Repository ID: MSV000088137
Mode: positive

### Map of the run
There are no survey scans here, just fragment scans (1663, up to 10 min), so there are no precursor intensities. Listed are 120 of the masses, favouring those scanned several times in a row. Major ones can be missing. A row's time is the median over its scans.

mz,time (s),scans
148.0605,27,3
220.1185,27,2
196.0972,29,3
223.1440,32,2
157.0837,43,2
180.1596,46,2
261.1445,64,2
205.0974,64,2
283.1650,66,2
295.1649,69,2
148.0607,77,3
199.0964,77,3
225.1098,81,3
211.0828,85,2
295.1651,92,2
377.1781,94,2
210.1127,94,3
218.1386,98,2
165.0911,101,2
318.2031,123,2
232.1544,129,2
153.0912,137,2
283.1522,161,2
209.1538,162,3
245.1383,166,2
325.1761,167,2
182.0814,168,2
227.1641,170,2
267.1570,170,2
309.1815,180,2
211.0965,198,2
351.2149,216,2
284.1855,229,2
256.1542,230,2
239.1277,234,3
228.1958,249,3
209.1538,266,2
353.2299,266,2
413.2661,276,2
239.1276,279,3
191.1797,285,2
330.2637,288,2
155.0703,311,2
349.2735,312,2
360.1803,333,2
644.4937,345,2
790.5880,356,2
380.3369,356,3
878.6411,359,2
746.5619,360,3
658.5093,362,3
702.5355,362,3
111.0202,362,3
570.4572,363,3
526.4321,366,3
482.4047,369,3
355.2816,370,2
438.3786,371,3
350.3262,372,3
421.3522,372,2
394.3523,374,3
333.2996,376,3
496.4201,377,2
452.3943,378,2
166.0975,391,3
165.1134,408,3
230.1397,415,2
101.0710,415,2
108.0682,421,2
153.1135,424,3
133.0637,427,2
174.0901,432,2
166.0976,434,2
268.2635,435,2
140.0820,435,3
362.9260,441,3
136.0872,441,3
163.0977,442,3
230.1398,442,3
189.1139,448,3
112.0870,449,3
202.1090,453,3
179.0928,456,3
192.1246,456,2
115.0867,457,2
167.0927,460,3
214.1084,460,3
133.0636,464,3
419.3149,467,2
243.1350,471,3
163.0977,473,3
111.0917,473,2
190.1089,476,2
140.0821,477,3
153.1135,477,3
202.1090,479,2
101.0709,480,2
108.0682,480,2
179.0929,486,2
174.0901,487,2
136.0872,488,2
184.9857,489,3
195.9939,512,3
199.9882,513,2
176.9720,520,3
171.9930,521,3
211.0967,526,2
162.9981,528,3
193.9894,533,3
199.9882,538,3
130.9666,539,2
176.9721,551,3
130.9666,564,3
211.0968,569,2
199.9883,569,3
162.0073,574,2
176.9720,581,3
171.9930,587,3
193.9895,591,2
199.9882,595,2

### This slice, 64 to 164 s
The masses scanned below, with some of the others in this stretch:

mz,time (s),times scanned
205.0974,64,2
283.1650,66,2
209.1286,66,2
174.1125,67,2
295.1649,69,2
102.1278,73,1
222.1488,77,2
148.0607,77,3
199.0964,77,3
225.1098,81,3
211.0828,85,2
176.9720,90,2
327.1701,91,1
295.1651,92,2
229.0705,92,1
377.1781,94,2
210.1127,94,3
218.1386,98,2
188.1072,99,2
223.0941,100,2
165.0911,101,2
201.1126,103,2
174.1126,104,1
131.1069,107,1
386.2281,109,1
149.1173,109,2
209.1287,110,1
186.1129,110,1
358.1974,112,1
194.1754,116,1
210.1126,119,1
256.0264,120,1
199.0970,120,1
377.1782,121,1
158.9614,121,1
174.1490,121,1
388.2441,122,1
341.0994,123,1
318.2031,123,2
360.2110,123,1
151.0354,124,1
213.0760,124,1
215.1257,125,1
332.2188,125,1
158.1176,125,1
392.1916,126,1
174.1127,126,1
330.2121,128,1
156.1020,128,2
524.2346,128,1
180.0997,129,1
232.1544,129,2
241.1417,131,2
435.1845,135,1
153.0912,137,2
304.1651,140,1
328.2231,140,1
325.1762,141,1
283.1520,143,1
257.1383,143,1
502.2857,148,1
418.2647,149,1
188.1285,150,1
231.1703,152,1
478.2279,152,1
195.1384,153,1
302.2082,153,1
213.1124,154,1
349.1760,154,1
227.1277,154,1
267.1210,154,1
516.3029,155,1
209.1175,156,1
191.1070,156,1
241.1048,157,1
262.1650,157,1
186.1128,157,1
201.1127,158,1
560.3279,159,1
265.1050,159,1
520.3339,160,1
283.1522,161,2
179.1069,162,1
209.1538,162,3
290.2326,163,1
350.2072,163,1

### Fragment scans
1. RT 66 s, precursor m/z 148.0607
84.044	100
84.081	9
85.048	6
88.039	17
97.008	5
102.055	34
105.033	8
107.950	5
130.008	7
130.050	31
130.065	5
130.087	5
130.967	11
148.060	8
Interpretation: [M+H]+ of C5H9NO4, probably glutamic acid, NC(CCC(=O)O)C(=O)O.
Candidates for C5H9NO4 [M+H]+, with the chance of each:
  glutamic acid, NC(CCC(=O)O)C(=O)O, p=90%
  something else, p=10%
Peak formulas, by exact mass:
  148.060 = C5H10NO4+ precursor
  130.050 = C5H8NO3+ (loss of H2O)
  102.055 = C4H8NO2+ (loss of CH2O2)
  88.039 = C3H6NO2+ (loss of C2H4O2)
  84.044 = C4H6NO+ (loss of CH2O2 + H2O)

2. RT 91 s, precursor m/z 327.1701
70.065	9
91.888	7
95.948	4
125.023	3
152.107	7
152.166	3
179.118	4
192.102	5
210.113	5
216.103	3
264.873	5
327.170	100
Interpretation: Tentative composition C19H23N2O3+.
Peak formulas, by exact mass:
  327.170 = C19H23N2O3+ precursor
  216.103 = C13H14NO2+
  210.113 = C11H16NO3+
  192.102 = C11H14NO2+
  179.118 = C10H15N2O+
  152.107 = C9H14NO+
  125.023 = C6H5O3+
  70.065 = C4H8N+

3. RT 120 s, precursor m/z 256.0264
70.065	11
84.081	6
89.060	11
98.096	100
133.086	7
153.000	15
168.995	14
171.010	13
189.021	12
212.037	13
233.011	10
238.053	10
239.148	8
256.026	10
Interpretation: Mass differences fit CO2 to 212.037. Low-mass fragments fit 70.065 C4H8N+.

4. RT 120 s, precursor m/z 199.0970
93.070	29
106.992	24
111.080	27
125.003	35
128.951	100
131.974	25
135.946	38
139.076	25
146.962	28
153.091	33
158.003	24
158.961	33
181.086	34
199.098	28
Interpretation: Likely formula C10H14O4 ([M+H]+, ion C10H15O4+). Much of the strong signal is not assigned to this ion.

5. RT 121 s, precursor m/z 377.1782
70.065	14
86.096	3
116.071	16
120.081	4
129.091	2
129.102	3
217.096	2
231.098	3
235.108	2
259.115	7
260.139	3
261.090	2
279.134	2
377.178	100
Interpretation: Low-mass fragments fit 129.102 C6H13N2O+, 129.091 C7H13O2+, 120.081 C8H10N+, 116.071 C5H10NO2+, 86.096 C5H12N+, 70.065 C4H8N+.

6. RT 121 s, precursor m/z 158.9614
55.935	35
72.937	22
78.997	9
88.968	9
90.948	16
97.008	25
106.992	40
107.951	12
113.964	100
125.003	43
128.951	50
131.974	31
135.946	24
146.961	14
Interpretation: Likely salt cluster ion.

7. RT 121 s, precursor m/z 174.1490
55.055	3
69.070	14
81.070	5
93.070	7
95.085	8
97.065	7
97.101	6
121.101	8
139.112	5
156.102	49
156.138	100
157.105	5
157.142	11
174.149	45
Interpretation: [M+H]+ of C9H19NO2; best candidate, uncertain: 9-aminononanoic acid, NCCCCCCCCC(=O)O.
Candidates for C9H19NO2 [M+H]+, with the chance of each:
  9-aminononanoic acid, NCCCCCCCCC(=O)O, p=67%
  something else, p=33%
Peak formulas, by exact mass:
  174.149 = C9H20NO2+ precursor
  156.138 = C9H18NO+ (loss of H2O)
  139.112 = C9H15O+ (loss of H2O + NH3)
  121.101 = C9H13+ (loss of 2 H2O + NH3)
  97.101 = C7H13+ (loss of C2H7NO2)
  97.065 = C6H9O+
  95.085 = C7H11+
  93.070 = C7H9+
  81.070 = C6H9+
  69.070 = C5H9+

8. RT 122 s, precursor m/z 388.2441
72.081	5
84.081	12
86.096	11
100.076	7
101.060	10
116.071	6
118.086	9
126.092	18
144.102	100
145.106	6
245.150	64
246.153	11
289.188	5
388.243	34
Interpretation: Tentative formulas, best first: C18H34N3O6+ 0.37. Low-mass fragments fit 144.102 C7H14NO2+, 126.092 C7H12NO+, 118.086 C5H12NO2+, 116.071 C5H10NO2+, 101.060 C5H9O2+, 100.076 C5H10NO+, 86.096 C5H12N+, 84.081 C5H10N+.

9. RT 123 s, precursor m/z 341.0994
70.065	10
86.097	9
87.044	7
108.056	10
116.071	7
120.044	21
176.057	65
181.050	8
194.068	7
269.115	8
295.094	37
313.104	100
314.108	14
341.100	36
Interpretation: [M+H]+ of C15H12N6O4; best candidate, uncertain: Nc1nc2ncc(CN(C=O)c3ccc(C(=O)O)cc3)nc2c(=O)[nH]1.
Candidates for C15H12N6O4 [M+H]+, with the chance of each:
  Nc1nc2ncc(CN(C=O)c3ccc(C(=O)O)cc3)nc2c(=O)[nH]1, p=52%
  Nc1nc2ncc(CNc3ccc(C(=O)C(=O)O)cc3)nc2c(=O)[nH]1, p=5%
  something else, p=43%
Peak formulas, by exact mass:
  341.100 = C15H13N6O4+ precursor
  313.104 = C14H13N6O3+ (loss of CO)
  295.094 = C14H11N6O2+ (loss of CH2O2)
  269.115 = C13H13N6O+ (loss of C2O3)
  194.068 = C7H8N5O2+
  176.057 = C7H6N5O+
  120.044 = C7H6NO+
  108.056 = C5H6N3+
  87.044 = C4H7O2+

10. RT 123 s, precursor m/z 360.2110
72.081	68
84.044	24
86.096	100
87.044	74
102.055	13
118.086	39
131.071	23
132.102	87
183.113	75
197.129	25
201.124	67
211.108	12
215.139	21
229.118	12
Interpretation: Likely formula C16H29N3O6 ([M+H]+, ion C16H30N3O6+).
Candidates for C16H29N3O6 [M+H]+, with the chance of each:
  Glu-Val-Leu, CC(C)CC(NC(=O)C(NC(=O)C(N)CCC(=O)O)C(C)C)C(=O)O, p=9%
  Glu-Val-Ile, CCC(C)C(NC(=O)C(NC(=O)C(N)CCC(=O)O)C(C)C)C(=O)O, p=3%
  something else, p=88%
Peak formulas, by exact mass:
  229.118 = C10H17N2O4+
  215.139 = C10H19N2O3+
  211.108 = C10H15N2O3+
  201.124 = C9H17N2O3+
  197.129 = C10H17N2O2+
  183.113 = C9H15N2O2+
  132.102 = C6H14NO2+
  131.071 = C6H11O3+
  118.086 = C5H12NO2+
  102.055 = C4H8NO2+
  87.044 = C4H7O2+
  86.096 = C5H12N+
  84.044 = C4H6NO+
  72.081 = C4H10N+

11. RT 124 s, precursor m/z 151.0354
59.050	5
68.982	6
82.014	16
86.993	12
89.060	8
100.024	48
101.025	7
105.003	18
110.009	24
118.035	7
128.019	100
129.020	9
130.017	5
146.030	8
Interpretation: Likely magnesium adduct ion: MgC5H7N2O2+.

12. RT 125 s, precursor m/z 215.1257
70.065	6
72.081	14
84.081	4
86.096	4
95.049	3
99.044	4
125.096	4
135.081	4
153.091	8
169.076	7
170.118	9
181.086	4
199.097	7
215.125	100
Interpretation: Low-mass fragments fit 170.118 C9H16NO2+, 86.096 C5H12N+, 84.081 C5H10N+, 72.081 C4H10N+, 70.065 C4H8N+.

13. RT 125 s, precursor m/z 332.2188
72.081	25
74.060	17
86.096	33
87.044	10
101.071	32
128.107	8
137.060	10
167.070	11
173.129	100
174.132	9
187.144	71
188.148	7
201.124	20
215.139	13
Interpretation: Likely formula C15H29N3O5 ([M+H]+, ion C15H30N3O5+).
Candidates for C15H29N3O5 [M+H]+, with the chance of each:
  Thr-Val-Leu, CC(C)CC(NC(=O)C(NC(=O)C(N)C(C)O)C(C)C)C(=O)O, p=20%
  Thr-Val-Ile, CCC(C)C(NC(=O)C(NC(=O)C(N)C(C)O)C(C)C)C(=O)O, p=14%
  something else, p=66%
Peak formulas, by exact mass:
  215.139 = C10H19N2O3+
  201.124 = C9H17N2O3+
  187.144 = C9H19N2O2+
  173.129 = C8H17N2O2+
  167.070 = C9H11O3+
  137.060 = C8H9O2+
  128.107 = C7H14NO+
  101.071 = C4H9N2O+
  87.044 = C4H7O2+
  86.096 = C5H12N+
  74.060 = C3H8NO+
  72.081 = C4H10N+

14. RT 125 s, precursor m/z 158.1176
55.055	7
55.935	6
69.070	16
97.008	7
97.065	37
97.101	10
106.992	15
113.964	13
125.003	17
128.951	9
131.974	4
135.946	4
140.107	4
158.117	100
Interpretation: Ion formula C8H16NO2+; adduct and structure open.

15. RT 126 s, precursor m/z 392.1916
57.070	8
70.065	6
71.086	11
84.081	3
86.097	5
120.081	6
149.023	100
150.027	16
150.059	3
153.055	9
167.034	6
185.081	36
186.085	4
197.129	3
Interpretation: Tentative composition C17H30NO9+.
Peak formulas, by exact mass:
  185.081 = C9H13O4+
  167.034 = C8H7O4+
  153.055 = C8H9O3+
  149.023 = C8H5O3+
  71.086 = C5H11+
  57.070 = C4H9+

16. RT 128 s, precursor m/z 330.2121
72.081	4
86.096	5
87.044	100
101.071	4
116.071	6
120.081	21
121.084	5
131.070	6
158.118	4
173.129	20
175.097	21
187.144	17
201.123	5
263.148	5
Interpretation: Low-mass fragments fit 173.129 C8H17N2O2+, 120.081 C8H10N+, 116.071 C5H10NO2+, 87.044 C4H7O2+, 86.096 C5H12N+.

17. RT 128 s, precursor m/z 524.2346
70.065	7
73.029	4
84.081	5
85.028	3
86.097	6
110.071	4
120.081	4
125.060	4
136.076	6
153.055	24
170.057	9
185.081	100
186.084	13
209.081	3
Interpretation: Likely formula C22H34O13 ([M+NH4]+, ion C22H38NO13+).
Peak formulas, by exact mass:
  185.081 = C9H13O4+
  153.055 = C8H9O3+

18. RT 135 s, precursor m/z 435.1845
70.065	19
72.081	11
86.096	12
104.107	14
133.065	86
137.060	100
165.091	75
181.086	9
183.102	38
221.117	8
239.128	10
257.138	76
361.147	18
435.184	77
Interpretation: Low-mass fragments fit 137.060 C8H9O2+, 104.107 C5H14NO+, 86.096 C5H12N+, 72.081 C4H10N+, 70.065 C4H8N+.

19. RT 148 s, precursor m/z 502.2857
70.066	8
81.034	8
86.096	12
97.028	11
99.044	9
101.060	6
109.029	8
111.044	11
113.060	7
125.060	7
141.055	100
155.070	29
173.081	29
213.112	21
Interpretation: Likely formula C21H40O12 ([M+NH4]+, ion C21H44NO12+).
Peak formulas, by exact mass:
  213.112 = C11H17O4+
  173.081 = C8H13O4+
  155.070 = C8H11O3+
  141.055 = C7H9O3+
  125.060 = C7H9O2+
  113.060 = C6H9O2+
  111.044 = C6H7O2+
  109.029 = C6H5O2+
  101.060 = C5H9O2+
  99.044 = C5H7O2+
  97.028 = C5H5O2+
  81.034 = C5H5O+

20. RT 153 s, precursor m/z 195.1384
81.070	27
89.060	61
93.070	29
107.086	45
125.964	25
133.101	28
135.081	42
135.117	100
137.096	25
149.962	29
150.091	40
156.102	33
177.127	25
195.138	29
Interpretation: Ion formula C12H19O2+; adduct and structure open.
Peak formulas, by exact mass:
  195.138 = C12H19O2+ precursor
  177.127 = C12H17O+ (loss of H2O)
  137.096 = C9H13O+ (loss of C3H6O)
  135.117 = C10H15+ (loss of C2H4O2)
  135.081 = C9H11O+ (loss of C3H8O)
  133.101 = C10H13+ (loss of C2H6O2)
  107.086 = C8H11+ (loss of C4H8O2)
  93.070 = C7H9+
  81.070 = C6H9+

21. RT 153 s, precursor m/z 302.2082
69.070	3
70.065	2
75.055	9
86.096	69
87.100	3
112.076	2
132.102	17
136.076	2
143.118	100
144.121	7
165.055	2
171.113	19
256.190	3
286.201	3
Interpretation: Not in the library, but it fragments like ValylIsoleucine (CCC(C)C(NC(=O)C(N)C(C)C)C(=O)O) offset by +71.0371 = +C3H5NO. Formula C14H27N3O4, [M+H]+. The scaffold is a hypothesis.
Peak formulas, by exact mass:
  143.118 = C7H15N2O+
  132.102 = C6H14NO2+
  86.096 = C5H12N+
  70.065 = C4H8N+

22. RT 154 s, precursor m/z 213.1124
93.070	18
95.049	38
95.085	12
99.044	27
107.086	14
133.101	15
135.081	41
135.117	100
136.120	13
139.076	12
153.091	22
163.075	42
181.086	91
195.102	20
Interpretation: Ion formula C11H17O4+; adduct and structure open.
Peak formulas, by exact mass:
  195.102 = C11H15O3+ (loss of H2O)
  181.086 = C10H13O3+ (loss of CH4O)
  163.075 = C10H11O2+
  153.091 = C9H13O2+ (loss of C2H4O2)
  139.076 = C8H11O2+ (loss of C3H6O2)
  135.117 = C10H15+ (loss of CH2O4)
  135.081 = C9H11O+ (loss of C2H6O3)
  133.101 = C10H13+ (loss of CH4O4)
  107.086 = C8H11+
  99.044 = C5H7O2+
  95.085 = C7H11+
  95.049 = C6H7O+
  93.070 = C7H9+

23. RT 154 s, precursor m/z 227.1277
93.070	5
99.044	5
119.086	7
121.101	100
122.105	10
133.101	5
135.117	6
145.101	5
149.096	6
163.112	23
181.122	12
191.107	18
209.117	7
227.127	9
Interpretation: Ion formula C12H19O4+; adduct and structure open.
Peak formulas, by exact mass:
  227.127 = C12H19O4+ precursor
  209.117 = C12H17O3+ (loss of H2O)
  191.107 = C12H15O2+ (loss of 2 H2O)
  181.122 = C11H17O2+ (loss of CH2O2)
  163.112 = C11H15O+ (loss of CH2O2 + H2O)
  149.096 = C10H13O+ (loss of C2H6O3)
  145.101 = C11H13+
  135.117 = C10H15+ (loss of C2H4O4)
  133.101 = C10H13+ (loss of C2H6O4)
  121.101 = C9H13+
  119.086 = C9H11+
  99.044 = C5H7O2+
  93.070 = C7H9+

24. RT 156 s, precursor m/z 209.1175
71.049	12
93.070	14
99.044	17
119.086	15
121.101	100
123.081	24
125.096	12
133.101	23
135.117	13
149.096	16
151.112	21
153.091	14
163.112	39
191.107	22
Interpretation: Ion formula C12H17O3+; adduct and structure open.
Peak formulas, by exact mass:
  191.107 = C12H15O2+ (loss of H2O)
  163.112 = C11H15O+ (loss of CH2O2)
  153.091 = C9H13O2+ (loss of C3H4O)
  151.112 = C10H15O+ (loss of C2H2O2)
  149.096 = C10H13O+ (loss of C2H4O2)
  135.117 = C10H15+ (loss of C2H2O3)
  133.101 = C10H13+ (loss of C2H4O3)
  125.096 = C8H13O+ (loss of C4H4O2)
  123.081 = C8H11O+ (loss of C4H6O2)
  121.101 = C9H13+ (loss of C3H4O3)
  119.086 = C9H11+ (loss of C3H6O3)
  99.044 = C5H7O2+
  93.070 = C7H9+
  71.049 = C4H7O+

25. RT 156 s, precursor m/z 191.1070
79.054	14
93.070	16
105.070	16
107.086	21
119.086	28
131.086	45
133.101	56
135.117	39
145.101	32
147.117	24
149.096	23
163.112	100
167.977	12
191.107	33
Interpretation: Ion formula C12H15O2+; adduct and structure open.
Peak formulas, by exact mass:
  191.107 = C12H15O2+ precursor
  163.112 = C11H15O+ (loss of CO)
  149.096 = C10H13O+ (loss of C2H2O)
  147.117 = C11H15+ (loss of CO2)
  145.101 = C11H13+ (loss of CH2O2)
  135.117 = C10H15+ (loss of C2O2)
  133.101 = C10H13+ (loss of C2H2O2)
  131.086 = C10H11+ (loss of C2H4O2)
  119.086 = C9H11+ (loss of C3H4O2)
  107.086 = C8H11+ (loss of C4H4O2)
  105.070 = C8H9+ (loss of C4H6O2)
  93.070 = C7H9+ (loss of C5H6O2)
  79.054 = C6H7+

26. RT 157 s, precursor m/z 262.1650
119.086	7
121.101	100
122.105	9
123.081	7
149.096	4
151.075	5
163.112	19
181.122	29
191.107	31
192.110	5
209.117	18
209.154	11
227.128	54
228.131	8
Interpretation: Likely formula C12H20O5 ([M+NH4]+, ion C12H24NO5+).
Peak formulas, by exact mass:
  227.128 = C12H19O4+ (loss of H2O + NH3)
  209.117 = C12H17O3+ (loss of 2 H2O + NH3)
  191.107 = C12H15O2+
  181.122 = C11H17O2+
  163.112 = C11H15O+
  151.075 = C9H11O2+
  149.096 = C10H13O+
  123.081 = C8H11O+
  121.101 = C9H13+
  119.086 = C9H11+

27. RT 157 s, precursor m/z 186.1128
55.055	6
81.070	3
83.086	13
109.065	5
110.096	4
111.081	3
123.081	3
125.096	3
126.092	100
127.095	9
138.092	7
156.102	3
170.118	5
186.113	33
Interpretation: Ion formula C9H16NO3+; adduct and structure open.
Peak formulas, by exact mass:
  186.113 = C9H16NO3+ precursor
  138.092 = C8H12NO+ (loss of CH4O2)
  126.092 = C7H12NO+ (loss of C2H4O2)
  109.065 = C7H9O+ (loss of C2H7NO2)
  83.086 = C6H11+
  55.055 = C4H7+

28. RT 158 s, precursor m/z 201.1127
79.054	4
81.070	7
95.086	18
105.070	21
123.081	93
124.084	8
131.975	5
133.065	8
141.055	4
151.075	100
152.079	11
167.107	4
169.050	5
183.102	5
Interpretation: Likely formula C10H16O4 ([M+H]+, ion C10H17O4+).
Candidates for C10H16O4 [M+H]+, with the chance of each:
  COC(=O)C1C(CC=O)CC(O)C1C, p=13%
  COC(=O)C1CC2CCC1C(O)C2O, p=5%
  2-(4-methoxycarbonylcyclohexyl)acetic acid, COC(=O)C1CCC(CC(=O)O)CC1, p=4%
  methyl 5-(5-oxooxolan-2-yl)pentanoate, COC(=O)CCCCC1CCC(=O)O1, p=3%
  something else, p=75%
Peak formulas, by exact mass:
  183.102 = C10H15O3+ (loss of H2O)
  151.075 = C9H11O2+
  141.055 = C7H9O3+ (loss of C3H8O)
  133.065 = C9H9O+
  123.081 = C8H11O+ (loss of C2H6O3)
  105.070 = C8H9+
  95.086 = C7H11+
  81.070 = C6H9+
  79.054 = C6H7+

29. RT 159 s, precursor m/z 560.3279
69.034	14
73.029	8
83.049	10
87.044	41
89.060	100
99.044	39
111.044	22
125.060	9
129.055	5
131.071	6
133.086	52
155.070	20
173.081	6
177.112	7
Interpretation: Likely formula C24H46O13 ([M+NH4]+, ion C24H50NO13+).
Peak formulas, by exact mass:
  177.112 = C8H17O4+
  173.081 = C8H13O4+
  155.070 = C8H11O3+
  133.086 = C6H13O3+
  131.071 = C6H11O3+
  129.055 = C6H9O3+
  125.060 = C7H9O2+
  111.044 = C6H7O2+
  99.044 = C5H7O2+
  89.060 = C4H9O2+
  87.044 = C4H7O2+
  83.049 = C5H7O+
  73.029 = C3H5O2+
  69.034 = C4H5O+

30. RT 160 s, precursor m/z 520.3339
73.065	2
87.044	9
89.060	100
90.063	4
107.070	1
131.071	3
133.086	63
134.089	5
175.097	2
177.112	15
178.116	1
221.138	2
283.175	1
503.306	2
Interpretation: Putatively undecaethylene glycol (C22H46O12, [M+NH4]+): OCCOCCOCCOCCOCCOCCOCCOCCOCCOCCOCCO Isomers are not excluded.
Peak formulas, by exact mass:
  503.306 = C22H47O12+ (loss of NH3)
  221.138 = C10H21O5+
  177.112 = C8H17O4+
  175.097 = C8H15O4+
  133.086 = C6H13O3+
  131.071 = C6H11O3+
  89.060 = C4H9O2+
  87.044 = C4H7O2+
  73.065 = C4H9O+

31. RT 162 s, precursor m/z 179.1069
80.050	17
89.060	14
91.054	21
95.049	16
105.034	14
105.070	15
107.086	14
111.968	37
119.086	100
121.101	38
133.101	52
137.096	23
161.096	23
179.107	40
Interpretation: Ion formula C11H15O2+; adduct and structure open.
Peak formulas, by exact mass:
  179.107 = C11H15O2+ precursor
  161.096 = C11H13O+ (loss of H2O)
  137.096 = C9H13O+ (loss of C2H2O)
  133.101 = C10H13+ (loss of CH2O2)
  121.101 = C9H13+ (loss of C2H2O2)
  119.086 = C9H11+ (loss of C2H4O2)
  107.086 = C8H11+ (loss of C3H4O2)
  105.070 = C8H9+ (loss of C3H6O2)
  105.034 = C7H5O+ (loss of C4H10O)
  95.049 = C6H7O+ (loss of C5H8O)
  91.054 = C7H7+ (loss of C4H8O2)

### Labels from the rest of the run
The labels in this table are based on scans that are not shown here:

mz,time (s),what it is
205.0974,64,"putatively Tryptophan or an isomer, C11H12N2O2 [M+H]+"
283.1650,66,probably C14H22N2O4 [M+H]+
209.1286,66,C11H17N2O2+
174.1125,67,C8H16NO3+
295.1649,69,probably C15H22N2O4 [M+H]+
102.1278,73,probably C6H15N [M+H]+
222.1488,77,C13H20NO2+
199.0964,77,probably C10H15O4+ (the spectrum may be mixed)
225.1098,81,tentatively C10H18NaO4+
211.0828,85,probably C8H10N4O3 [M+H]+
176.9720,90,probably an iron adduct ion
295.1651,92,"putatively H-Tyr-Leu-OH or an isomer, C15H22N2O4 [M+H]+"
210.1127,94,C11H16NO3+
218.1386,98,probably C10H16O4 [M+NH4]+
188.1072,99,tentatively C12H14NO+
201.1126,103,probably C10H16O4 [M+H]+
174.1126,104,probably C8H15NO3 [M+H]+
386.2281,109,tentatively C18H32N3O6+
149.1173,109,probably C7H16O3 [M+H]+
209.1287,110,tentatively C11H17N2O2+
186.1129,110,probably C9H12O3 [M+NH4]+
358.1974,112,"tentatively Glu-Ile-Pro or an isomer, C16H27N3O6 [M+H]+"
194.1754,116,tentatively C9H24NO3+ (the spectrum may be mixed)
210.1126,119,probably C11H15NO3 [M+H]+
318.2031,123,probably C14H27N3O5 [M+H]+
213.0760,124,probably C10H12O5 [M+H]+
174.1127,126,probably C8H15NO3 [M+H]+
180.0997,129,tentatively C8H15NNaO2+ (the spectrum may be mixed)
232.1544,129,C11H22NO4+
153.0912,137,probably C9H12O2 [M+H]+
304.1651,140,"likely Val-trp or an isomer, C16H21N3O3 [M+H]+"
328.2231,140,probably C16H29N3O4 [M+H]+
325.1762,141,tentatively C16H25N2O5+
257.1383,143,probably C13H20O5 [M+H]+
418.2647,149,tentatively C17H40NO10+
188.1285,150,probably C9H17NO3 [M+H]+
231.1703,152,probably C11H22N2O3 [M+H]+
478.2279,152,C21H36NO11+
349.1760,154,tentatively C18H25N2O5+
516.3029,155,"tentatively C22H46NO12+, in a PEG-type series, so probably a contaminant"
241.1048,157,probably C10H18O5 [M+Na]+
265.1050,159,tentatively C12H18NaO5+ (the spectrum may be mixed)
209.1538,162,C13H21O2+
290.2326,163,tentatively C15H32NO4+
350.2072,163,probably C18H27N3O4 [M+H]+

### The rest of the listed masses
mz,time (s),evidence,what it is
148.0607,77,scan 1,"likely glutamic acid, C5H9NO4 [M+H]+"
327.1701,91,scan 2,tentatively C19H23N2O3+
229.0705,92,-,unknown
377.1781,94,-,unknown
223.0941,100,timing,probably [M+Na]+ of the molecule that gives 201.1126 (C10H16O4)
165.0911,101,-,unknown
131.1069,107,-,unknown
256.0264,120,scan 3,unknown
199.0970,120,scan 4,probably C10H14O4 [M+H]+ (the spectrum may be mixed)
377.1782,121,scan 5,unknown
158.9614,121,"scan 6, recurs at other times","probably a salt cluster ion (perhaps background, or a peak's tail)"
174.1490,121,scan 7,"tentatively 9-aminononanoic acid, C9H19NO2 [M+H]+"
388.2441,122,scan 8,unknown
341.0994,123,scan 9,"tentatively Nc1nc2ncc(CN(C=O)c3ccc(C(=O)O)cc3)nc2c(=O)[nH]1, C15H12N6O4 [M+H]+"
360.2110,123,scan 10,probably C16H29N3O6 [M+H]+
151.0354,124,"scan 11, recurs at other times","probably a magnesium adduct ion (perhaps background, or a peak's tail)"
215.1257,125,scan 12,unknown
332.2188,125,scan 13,probably C15H29N3O5 [M+H]+
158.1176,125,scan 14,probably C8H16NO2+
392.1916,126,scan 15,tentatively C17H30NO9+
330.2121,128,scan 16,unknown
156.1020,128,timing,probably [M+H-H2O]+ of the molecule that gives 174.1127 (C8H15NO3)
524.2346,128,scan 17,probably C22H34O13 [M+NH4]+
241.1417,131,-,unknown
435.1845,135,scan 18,unknown
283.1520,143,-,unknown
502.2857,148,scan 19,probably C21H40O12 [M+NH4]+
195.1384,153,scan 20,C12H19O2+
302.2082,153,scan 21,probably C14H27N3O4 [M+H]+
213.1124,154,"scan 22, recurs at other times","C11H17O4+ (perhaps background, or a peak's tail)"
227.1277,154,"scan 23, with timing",probably [M+H-H2O]+ of the molecule that gives 262.1650 (C12H20O5)
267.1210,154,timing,probably [M+Na]+ of the molecule that gives 262.1650 (C12H20O5)
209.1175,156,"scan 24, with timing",probably [M+H-2H2O]+ of the molecule that gives 262.1650 (C12H20O5)
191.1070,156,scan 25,C12H15O2+
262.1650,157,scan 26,probably C12H20O5 [M+NH4]+
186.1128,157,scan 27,C9H16NO3+
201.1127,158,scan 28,probably C10H16O4 [M+H]+
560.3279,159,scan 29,"probably C24H46O13 [M+NH4]+, in a PEG-type series, so probably a contaminant"
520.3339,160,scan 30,"putatively undecaethylene glycol, C22H46O12 [M+NH4]+, usually a lab contaminant"
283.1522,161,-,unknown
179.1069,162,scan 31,C11H15O2+

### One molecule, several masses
- At 103 s, 2 masses probably come from one molecule, C10H16O4: 201.1126 [M+H]+ and 223.0941 [M+Na]+.
- At 126 s, 2 masses probably come from one molecule, C8H15NO3: 174.1127 [M+H]+ and 156.1020 [M+H-H2O]+.
- At 157 s, 4 masses probably come from one molecule, C12H20O5: 262.1650 [M+NH4]+, 267.1210 [M+Na]+, 227.1277 [M+H-H2O]+ and 209.1175 [M+H-2H2O]+.